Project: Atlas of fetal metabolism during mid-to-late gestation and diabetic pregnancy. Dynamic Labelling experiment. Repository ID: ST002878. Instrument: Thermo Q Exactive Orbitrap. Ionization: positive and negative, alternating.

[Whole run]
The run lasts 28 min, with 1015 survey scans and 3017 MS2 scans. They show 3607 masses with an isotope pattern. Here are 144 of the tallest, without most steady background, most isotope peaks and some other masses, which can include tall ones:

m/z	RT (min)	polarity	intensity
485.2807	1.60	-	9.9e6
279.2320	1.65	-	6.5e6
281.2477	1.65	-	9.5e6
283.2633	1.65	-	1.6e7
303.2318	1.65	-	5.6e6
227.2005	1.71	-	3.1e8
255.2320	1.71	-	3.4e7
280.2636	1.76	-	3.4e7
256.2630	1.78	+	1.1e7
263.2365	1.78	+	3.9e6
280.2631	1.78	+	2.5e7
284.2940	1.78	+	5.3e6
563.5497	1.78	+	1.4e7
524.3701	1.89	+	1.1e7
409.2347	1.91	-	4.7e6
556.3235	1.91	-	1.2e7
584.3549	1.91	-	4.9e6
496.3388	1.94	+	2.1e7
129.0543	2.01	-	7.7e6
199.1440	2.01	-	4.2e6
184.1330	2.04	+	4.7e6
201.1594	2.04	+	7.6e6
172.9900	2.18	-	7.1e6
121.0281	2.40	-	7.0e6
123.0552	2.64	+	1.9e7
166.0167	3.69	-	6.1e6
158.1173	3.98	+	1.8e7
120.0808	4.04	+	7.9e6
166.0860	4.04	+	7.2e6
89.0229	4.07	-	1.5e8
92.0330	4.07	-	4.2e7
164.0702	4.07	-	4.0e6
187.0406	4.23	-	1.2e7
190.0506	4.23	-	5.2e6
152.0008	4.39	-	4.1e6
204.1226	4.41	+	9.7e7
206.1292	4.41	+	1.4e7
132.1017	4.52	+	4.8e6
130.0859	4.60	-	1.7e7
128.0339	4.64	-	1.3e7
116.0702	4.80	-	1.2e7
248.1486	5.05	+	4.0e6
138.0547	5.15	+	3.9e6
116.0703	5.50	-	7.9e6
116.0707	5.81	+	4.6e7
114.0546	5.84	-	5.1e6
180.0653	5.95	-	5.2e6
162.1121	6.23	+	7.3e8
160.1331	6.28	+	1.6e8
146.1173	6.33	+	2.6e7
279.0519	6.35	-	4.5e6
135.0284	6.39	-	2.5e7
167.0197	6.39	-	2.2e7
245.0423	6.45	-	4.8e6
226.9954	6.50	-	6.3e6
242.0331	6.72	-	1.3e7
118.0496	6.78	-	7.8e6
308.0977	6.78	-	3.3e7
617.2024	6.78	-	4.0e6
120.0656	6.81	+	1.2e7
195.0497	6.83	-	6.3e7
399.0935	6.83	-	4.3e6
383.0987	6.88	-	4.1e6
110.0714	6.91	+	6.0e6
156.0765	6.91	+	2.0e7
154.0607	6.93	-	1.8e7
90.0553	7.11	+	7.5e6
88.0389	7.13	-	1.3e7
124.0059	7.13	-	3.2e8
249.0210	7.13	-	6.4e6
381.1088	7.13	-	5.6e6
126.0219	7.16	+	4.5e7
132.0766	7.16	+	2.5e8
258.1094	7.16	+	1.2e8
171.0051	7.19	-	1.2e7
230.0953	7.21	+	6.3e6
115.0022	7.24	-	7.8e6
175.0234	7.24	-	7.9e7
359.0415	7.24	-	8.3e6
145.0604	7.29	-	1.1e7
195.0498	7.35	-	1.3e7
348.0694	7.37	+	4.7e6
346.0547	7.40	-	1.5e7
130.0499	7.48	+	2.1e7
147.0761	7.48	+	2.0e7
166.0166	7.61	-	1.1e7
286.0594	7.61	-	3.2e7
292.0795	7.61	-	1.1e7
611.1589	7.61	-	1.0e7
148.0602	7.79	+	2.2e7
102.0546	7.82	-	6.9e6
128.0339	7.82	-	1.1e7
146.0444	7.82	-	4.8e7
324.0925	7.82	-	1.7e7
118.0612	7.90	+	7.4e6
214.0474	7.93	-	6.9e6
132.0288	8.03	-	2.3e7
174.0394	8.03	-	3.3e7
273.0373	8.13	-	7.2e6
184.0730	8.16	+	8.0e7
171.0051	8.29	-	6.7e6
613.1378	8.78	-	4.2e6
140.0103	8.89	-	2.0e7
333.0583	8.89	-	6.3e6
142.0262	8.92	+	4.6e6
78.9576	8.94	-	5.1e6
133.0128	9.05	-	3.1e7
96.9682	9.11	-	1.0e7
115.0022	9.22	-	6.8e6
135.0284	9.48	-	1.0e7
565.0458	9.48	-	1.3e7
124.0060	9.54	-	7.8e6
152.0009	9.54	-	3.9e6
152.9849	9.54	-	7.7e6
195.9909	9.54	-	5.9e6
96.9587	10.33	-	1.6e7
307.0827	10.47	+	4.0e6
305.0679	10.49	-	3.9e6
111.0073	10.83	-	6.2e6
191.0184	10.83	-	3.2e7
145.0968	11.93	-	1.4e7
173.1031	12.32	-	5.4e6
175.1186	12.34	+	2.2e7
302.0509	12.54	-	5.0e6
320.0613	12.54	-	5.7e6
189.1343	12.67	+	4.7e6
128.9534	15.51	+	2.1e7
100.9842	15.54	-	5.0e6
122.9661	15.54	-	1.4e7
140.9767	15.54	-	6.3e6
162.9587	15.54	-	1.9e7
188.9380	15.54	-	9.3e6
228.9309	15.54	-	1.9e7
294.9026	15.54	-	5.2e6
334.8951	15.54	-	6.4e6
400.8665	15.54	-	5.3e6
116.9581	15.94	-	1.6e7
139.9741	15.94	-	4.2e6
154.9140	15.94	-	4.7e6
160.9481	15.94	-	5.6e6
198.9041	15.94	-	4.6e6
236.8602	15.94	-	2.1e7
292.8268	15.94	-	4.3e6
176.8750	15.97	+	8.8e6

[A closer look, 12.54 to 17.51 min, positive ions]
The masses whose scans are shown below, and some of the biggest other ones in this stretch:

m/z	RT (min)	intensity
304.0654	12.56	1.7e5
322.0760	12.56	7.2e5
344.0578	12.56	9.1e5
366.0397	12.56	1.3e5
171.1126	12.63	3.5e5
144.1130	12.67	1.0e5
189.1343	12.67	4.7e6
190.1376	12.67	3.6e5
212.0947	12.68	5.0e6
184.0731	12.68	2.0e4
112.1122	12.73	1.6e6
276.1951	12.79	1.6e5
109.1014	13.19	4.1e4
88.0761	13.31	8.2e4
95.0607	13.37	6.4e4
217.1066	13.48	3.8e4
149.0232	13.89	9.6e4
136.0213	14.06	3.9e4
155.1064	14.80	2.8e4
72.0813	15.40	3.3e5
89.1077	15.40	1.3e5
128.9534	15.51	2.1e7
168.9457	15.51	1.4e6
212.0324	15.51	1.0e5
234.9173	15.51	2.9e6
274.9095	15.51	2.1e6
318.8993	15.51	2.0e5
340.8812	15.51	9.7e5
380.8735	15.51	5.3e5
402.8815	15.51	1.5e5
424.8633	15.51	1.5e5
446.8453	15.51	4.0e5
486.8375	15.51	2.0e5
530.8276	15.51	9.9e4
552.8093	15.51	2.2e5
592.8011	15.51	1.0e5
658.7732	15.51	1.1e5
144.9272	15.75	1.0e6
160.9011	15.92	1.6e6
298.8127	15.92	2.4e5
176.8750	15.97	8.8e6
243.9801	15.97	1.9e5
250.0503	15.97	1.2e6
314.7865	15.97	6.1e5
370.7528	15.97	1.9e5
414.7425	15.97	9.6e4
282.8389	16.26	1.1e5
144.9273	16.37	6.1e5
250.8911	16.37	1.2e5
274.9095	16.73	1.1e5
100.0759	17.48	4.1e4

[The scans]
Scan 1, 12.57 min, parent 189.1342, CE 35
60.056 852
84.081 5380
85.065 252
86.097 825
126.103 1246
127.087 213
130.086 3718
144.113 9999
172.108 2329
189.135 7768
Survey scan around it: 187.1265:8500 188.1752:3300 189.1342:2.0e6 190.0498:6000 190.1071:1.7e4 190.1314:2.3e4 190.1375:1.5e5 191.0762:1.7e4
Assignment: C7H16N4O2, seen as [M+H]+. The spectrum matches Homoarginine, N=C(N)NCCCCC(N)C(=O)O (MSI level 2).
Peaks:
- 84.081: C5H10N+
- 85.065: C5H9O+
- 86.097: C5H12N+
- 126.103: C6H12N3+ (CH5NO2 lost)
- 127.087: C6H11N2O+ (CH6N2O lost)
- 130.086: C6H12NO2+ (*CCCCC(N)C(=O)O)
- 144.113: C6H14N3O+ (CH3NO lost)
- 172.108: C7H14N3O2+ (NH3 lost)
- 189.135: precursor

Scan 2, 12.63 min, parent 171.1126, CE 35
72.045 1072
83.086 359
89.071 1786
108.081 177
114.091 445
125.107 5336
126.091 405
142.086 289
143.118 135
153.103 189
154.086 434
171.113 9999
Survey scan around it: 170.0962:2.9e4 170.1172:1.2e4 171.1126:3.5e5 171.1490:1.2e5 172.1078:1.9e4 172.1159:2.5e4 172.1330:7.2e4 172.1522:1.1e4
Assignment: Composition C8H15N2O2+; not identified further.
Peaks:
- 72.045: C3H6NO+ (C5H9NO lost)
- 83.086: C6H11+ (C2H4N2O2 lost)
- 89.071: C3H9N2O+ (C5H6O lost)
- 114.091: C6H12NO+ (C2H3NO lost)
- 125.107: C7H13N2+ (CH2O2 lost)
- 126.091: C7H12NO+ (CH3NO lost)
- 142.086: C7H12NO2+ (CH3N lost)
- 154.086: C8H12NO2+ (NH3 lost)
- 171.113: precursor

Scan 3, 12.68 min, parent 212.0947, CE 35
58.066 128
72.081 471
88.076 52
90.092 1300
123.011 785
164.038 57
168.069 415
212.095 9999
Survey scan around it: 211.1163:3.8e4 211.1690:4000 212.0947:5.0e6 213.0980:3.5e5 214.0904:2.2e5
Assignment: Composition C7H18NO4S+; not identified further.
Peaks:
- 58.066: C3H8N+
- 72.081: C4H10N+
- 88.076: C4H10NO+
- 90.092: C4H12NO+
- 123.011: C3H7O3S+ (C4H11NO lost)
- 164.038: C5H10NO3S+
- 168.069: C5H14NO3S+ (C2H4O lost)
- 212.095: precursor

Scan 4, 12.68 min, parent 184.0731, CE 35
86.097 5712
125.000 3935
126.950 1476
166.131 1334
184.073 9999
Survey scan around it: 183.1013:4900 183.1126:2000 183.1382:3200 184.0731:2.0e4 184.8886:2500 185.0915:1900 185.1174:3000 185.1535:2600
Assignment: Composition C5H15NO4P+; not identified further. Class: Organic phosphoric acids and derivatives.
Peaks:
- 86.097: C5H12N+ (H3PO4 lost)
- 125.000: C2H6O4P+ (C3H9N lost)
- 184.073: precursor

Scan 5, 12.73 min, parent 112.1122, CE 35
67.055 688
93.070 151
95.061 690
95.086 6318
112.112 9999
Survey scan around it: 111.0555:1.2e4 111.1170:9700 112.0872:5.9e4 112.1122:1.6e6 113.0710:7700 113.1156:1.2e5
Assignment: Composition C7H14N+; not identified further.
Peaks:
- 67.055: C5H7+ (C2H7N lost)
- 95.086: C7H11+ (NH3 lost)
- 112.112: precursor

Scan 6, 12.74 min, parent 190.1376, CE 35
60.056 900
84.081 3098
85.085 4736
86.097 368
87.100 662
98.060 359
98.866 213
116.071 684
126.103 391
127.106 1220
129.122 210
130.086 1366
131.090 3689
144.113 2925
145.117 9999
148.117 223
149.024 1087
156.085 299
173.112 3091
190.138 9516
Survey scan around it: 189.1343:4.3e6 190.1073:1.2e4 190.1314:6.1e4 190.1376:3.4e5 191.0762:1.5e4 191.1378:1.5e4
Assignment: Composition C7H17N4O2+; not identified further. What was isolated is the M+1 isotope of that ion.

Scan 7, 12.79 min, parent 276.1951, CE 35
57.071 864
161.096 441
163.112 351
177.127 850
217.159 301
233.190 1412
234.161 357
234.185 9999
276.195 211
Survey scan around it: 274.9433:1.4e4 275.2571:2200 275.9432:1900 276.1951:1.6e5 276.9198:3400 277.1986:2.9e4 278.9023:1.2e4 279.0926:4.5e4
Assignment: Composition C17H26NO2+; not identified further.
Peaks:
- 57.071: C4H9+
- 161.096: C11H13O+
- 177.127: C12H17O+ (C5H9NO lost)
- 233.190: C16H25O+ (HNCO lost)
- 234.185: C15H24NO+ (C2H2O lost)
- 276.195: precursor

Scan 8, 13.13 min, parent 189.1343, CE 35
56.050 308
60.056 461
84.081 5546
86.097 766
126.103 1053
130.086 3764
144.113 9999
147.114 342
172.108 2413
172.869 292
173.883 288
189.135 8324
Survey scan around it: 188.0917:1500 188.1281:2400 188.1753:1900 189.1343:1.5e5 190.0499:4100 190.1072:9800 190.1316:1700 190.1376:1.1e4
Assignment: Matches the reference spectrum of Homoarginine. Formula C7H16N4O2, ion [M+H]+, structure N=C(N)NCCCCC(N)C(=O)O. Belongs to Organic acids and derivatives / Carboxylic acids and derivatives.
Peaks:
- 84.081: C5H10N+
- 86.097: C5H12N+
- 126.103: C6H12N3+ (CH5NO2 lost)
- 130.086: C6H12NO2+ (*CCCCC(N)C(=O)O)
- 144.113: C6H14N3O+ (CH3NO lost)
- 147.114: C6H15N2O2+ (CH2N2 lost)
- 172.108: C7H14N3O2+ (NH3 lost)
- 189.135: precursor

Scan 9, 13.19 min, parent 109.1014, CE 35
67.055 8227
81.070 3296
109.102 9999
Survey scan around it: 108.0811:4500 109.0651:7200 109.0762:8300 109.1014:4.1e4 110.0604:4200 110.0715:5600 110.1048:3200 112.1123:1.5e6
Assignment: Composition C8H13+; not identified further.
Peaks:
- 67.055: C5H7+ (C3H6 lost)
- 81.070: C6H9+ (C2H4 lost)
- 109.102: precursor

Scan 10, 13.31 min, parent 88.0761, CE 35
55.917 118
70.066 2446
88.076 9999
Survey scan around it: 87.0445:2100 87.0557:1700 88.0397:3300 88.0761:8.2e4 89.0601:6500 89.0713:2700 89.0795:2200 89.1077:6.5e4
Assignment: Composition C4H10NO+; not identified further.
Peaks:
- 70.066: C4H8N+ (H2O lost)
- 88.076: precursor
Chance of each structure for C4H9NO [M+H]+:
- 2-(1-Aziridinyl)ethanol, OCCN1CC1, p=7%
- 3-aminobut-3-en-2-ol, C=C(N)C(C)O, p=3%
- 2-(methylamino)prop-2-en-1-ol, C=C(CO)NC, p=3%
- 1-(methylamino)prop-2-en-1-ol, C=CC(O)NC, p=3%
- not listed, p=84%

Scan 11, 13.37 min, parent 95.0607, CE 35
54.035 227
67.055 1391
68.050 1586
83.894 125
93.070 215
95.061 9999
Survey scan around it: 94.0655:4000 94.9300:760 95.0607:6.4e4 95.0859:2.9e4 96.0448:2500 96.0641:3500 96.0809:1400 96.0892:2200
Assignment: Likely formula C5H6N2 ([M+H]+, ion C5H7N2+).
Peaks:
- 54.035: C3H4N+ (C2H3N lost)
- 68.050: C4H6N+ (HCN lost)
- 95.061: precursor
Chance of each structure for C5H6N2 [M+H]+:
- 2-methylpyrazine, Cc1cnccn1, p=37%
- not listed, p=63%

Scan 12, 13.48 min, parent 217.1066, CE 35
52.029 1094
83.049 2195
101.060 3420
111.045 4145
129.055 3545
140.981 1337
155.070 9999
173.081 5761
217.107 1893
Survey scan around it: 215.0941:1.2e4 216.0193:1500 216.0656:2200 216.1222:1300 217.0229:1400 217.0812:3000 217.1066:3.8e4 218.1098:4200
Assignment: Ion formula probably C10H17O5+.
Peaks:
- 83.049: C5H7O+
- 101.060: C5H9O2+
- 111.045: C6H7O2+
- 129.055: C6H9O3+ (C4H8O2 lost)
- 155.070: C8H11O3+ (C2H6O2 lost)
- 173.081: C8H13O4+ (C2H4O lost)
- 217.107: precursor

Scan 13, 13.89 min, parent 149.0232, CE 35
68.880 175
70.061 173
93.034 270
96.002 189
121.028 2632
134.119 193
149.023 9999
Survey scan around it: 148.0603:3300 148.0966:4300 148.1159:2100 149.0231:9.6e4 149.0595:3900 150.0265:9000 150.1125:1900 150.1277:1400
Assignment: Composition C8H5O3+; not identified further.
Peaks:
- 93.034: C6H5O+ (C2O2 lost)
- 121.028: C7H5O2+ (CO lost)
- 149.023: precursor

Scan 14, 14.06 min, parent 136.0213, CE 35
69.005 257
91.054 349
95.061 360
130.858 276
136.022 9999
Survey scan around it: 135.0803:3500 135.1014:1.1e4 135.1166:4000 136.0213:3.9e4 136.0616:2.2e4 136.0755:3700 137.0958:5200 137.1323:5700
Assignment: Ion formula probably C7H6NS+.

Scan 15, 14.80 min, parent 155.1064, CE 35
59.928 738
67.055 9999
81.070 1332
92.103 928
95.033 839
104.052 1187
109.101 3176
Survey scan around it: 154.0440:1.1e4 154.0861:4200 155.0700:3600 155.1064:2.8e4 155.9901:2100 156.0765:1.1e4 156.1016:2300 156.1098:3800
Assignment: Likely formula C9H14O2 ([M+H]+, ion C9H15O2+).
Peaks:
- 67.055: C5H7+ (C4H8O2 lost)
- 81.070: C6H9+ (C3H6O2 lost)
- 109.101: C8H13+ (CH2O2 lost)

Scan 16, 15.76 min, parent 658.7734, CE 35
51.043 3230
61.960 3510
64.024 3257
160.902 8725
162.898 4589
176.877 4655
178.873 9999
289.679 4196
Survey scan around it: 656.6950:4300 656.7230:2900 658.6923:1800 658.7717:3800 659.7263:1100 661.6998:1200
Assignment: Likely inorganic or metal-containing ion.

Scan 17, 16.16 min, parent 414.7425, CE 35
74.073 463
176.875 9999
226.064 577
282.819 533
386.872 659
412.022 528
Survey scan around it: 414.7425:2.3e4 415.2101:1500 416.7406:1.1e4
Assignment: Likely inorganic or metal-containing ion.

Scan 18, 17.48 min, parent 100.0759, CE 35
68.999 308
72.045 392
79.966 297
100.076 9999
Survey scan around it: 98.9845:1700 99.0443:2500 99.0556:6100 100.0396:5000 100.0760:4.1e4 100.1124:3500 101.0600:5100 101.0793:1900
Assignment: Ion formula probably C5H10NO+.

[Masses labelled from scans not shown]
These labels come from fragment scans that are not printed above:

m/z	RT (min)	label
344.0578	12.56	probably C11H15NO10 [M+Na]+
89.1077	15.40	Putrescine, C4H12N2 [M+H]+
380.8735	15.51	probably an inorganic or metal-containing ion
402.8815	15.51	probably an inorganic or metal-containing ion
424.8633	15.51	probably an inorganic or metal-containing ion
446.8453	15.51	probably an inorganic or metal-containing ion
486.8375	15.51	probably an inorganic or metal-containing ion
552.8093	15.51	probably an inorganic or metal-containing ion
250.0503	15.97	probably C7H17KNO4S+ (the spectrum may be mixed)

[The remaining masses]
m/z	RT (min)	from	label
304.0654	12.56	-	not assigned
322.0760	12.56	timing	probably [M+H]+ of the molecule that gives 344.0578 (C11H15NO10)
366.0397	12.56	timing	probably [M+2Na-H]+ of the molecule that gives 344.0578 (C11H15NO10)
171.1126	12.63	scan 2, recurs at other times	C8H15N2O2+ (perhaps background, or a peak's tail)
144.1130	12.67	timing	probably an in-source fragment of the molecule that gives 189.1343 (putatively Homoarginine)
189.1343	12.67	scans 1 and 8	putatively Homoarginine, C7H16N4O2 [M+H]+
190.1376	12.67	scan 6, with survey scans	probably an isotope peak of 189.1343
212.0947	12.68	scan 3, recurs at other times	C7H18NO4S+ (perhaps background, or a peak's tail)
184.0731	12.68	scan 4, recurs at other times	C5H15NO4P+ (perhaps background, or a peak's tail)
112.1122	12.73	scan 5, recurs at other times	C7H14N+ (perhaps background, or a peak's tail)
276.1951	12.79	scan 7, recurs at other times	C17H26NO2+ (perhaps background, or a peak's tail)
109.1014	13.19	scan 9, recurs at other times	C8H13+ (perhaps background, or a peak's tail)
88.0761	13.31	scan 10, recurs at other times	C4H10NO+ (perhaps background, or a peak's tail)
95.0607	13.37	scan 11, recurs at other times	probably C5H6N2 [M+H]+ (perhaps background, or a peak's tail)
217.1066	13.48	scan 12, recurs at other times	tentatively C10H17O5+ (perhaps background, or a peak's tail)
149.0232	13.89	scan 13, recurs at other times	C8H5O3+ (perhaps background, or a peak's tail)
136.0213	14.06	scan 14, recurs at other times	tentatively C7H6NS+ (perhaps background, or a peak's tail)
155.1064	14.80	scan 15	probably C9H14O2 [M+H]+
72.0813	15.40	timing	probably [M+H-NH3]+ of the molecule that gives 89.1077 (Putrescine)
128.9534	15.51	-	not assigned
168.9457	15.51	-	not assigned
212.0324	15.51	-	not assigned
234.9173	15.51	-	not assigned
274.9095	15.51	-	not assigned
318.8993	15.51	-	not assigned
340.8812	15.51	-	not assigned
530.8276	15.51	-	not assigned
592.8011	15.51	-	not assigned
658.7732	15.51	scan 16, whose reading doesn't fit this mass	not assigned
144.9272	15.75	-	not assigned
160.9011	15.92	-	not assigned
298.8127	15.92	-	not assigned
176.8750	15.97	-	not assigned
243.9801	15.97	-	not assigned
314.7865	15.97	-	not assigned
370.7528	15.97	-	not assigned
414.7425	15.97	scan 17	probably an inorganic or metal-containing ion
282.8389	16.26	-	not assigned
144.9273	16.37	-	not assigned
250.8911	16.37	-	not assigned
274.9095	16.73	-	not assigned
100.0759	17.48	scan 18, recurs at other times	tentatively C5H10NO+ (perhaps background, or a peak's tail)

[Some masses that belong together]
- At 12.56 min, 3 masses probably come from one molecule, C11H15NO10: 344.0578 [M+Na]+, 322.0760 [M+H]+ and 366.0397 [M+2Na-H]+.
- At 12.67 min, 2 masses probably come from one molecule, putatively Homoarginine (C7H16N4O2): 189.1343 [M+H]+ and 144.1130 fragment.
- At 15.40 min, 2 masses probably come from one molecule, Putrescine (C4H12N2): 89.1077 [M+H]+ and 72.0813 [M+H-NH3]+.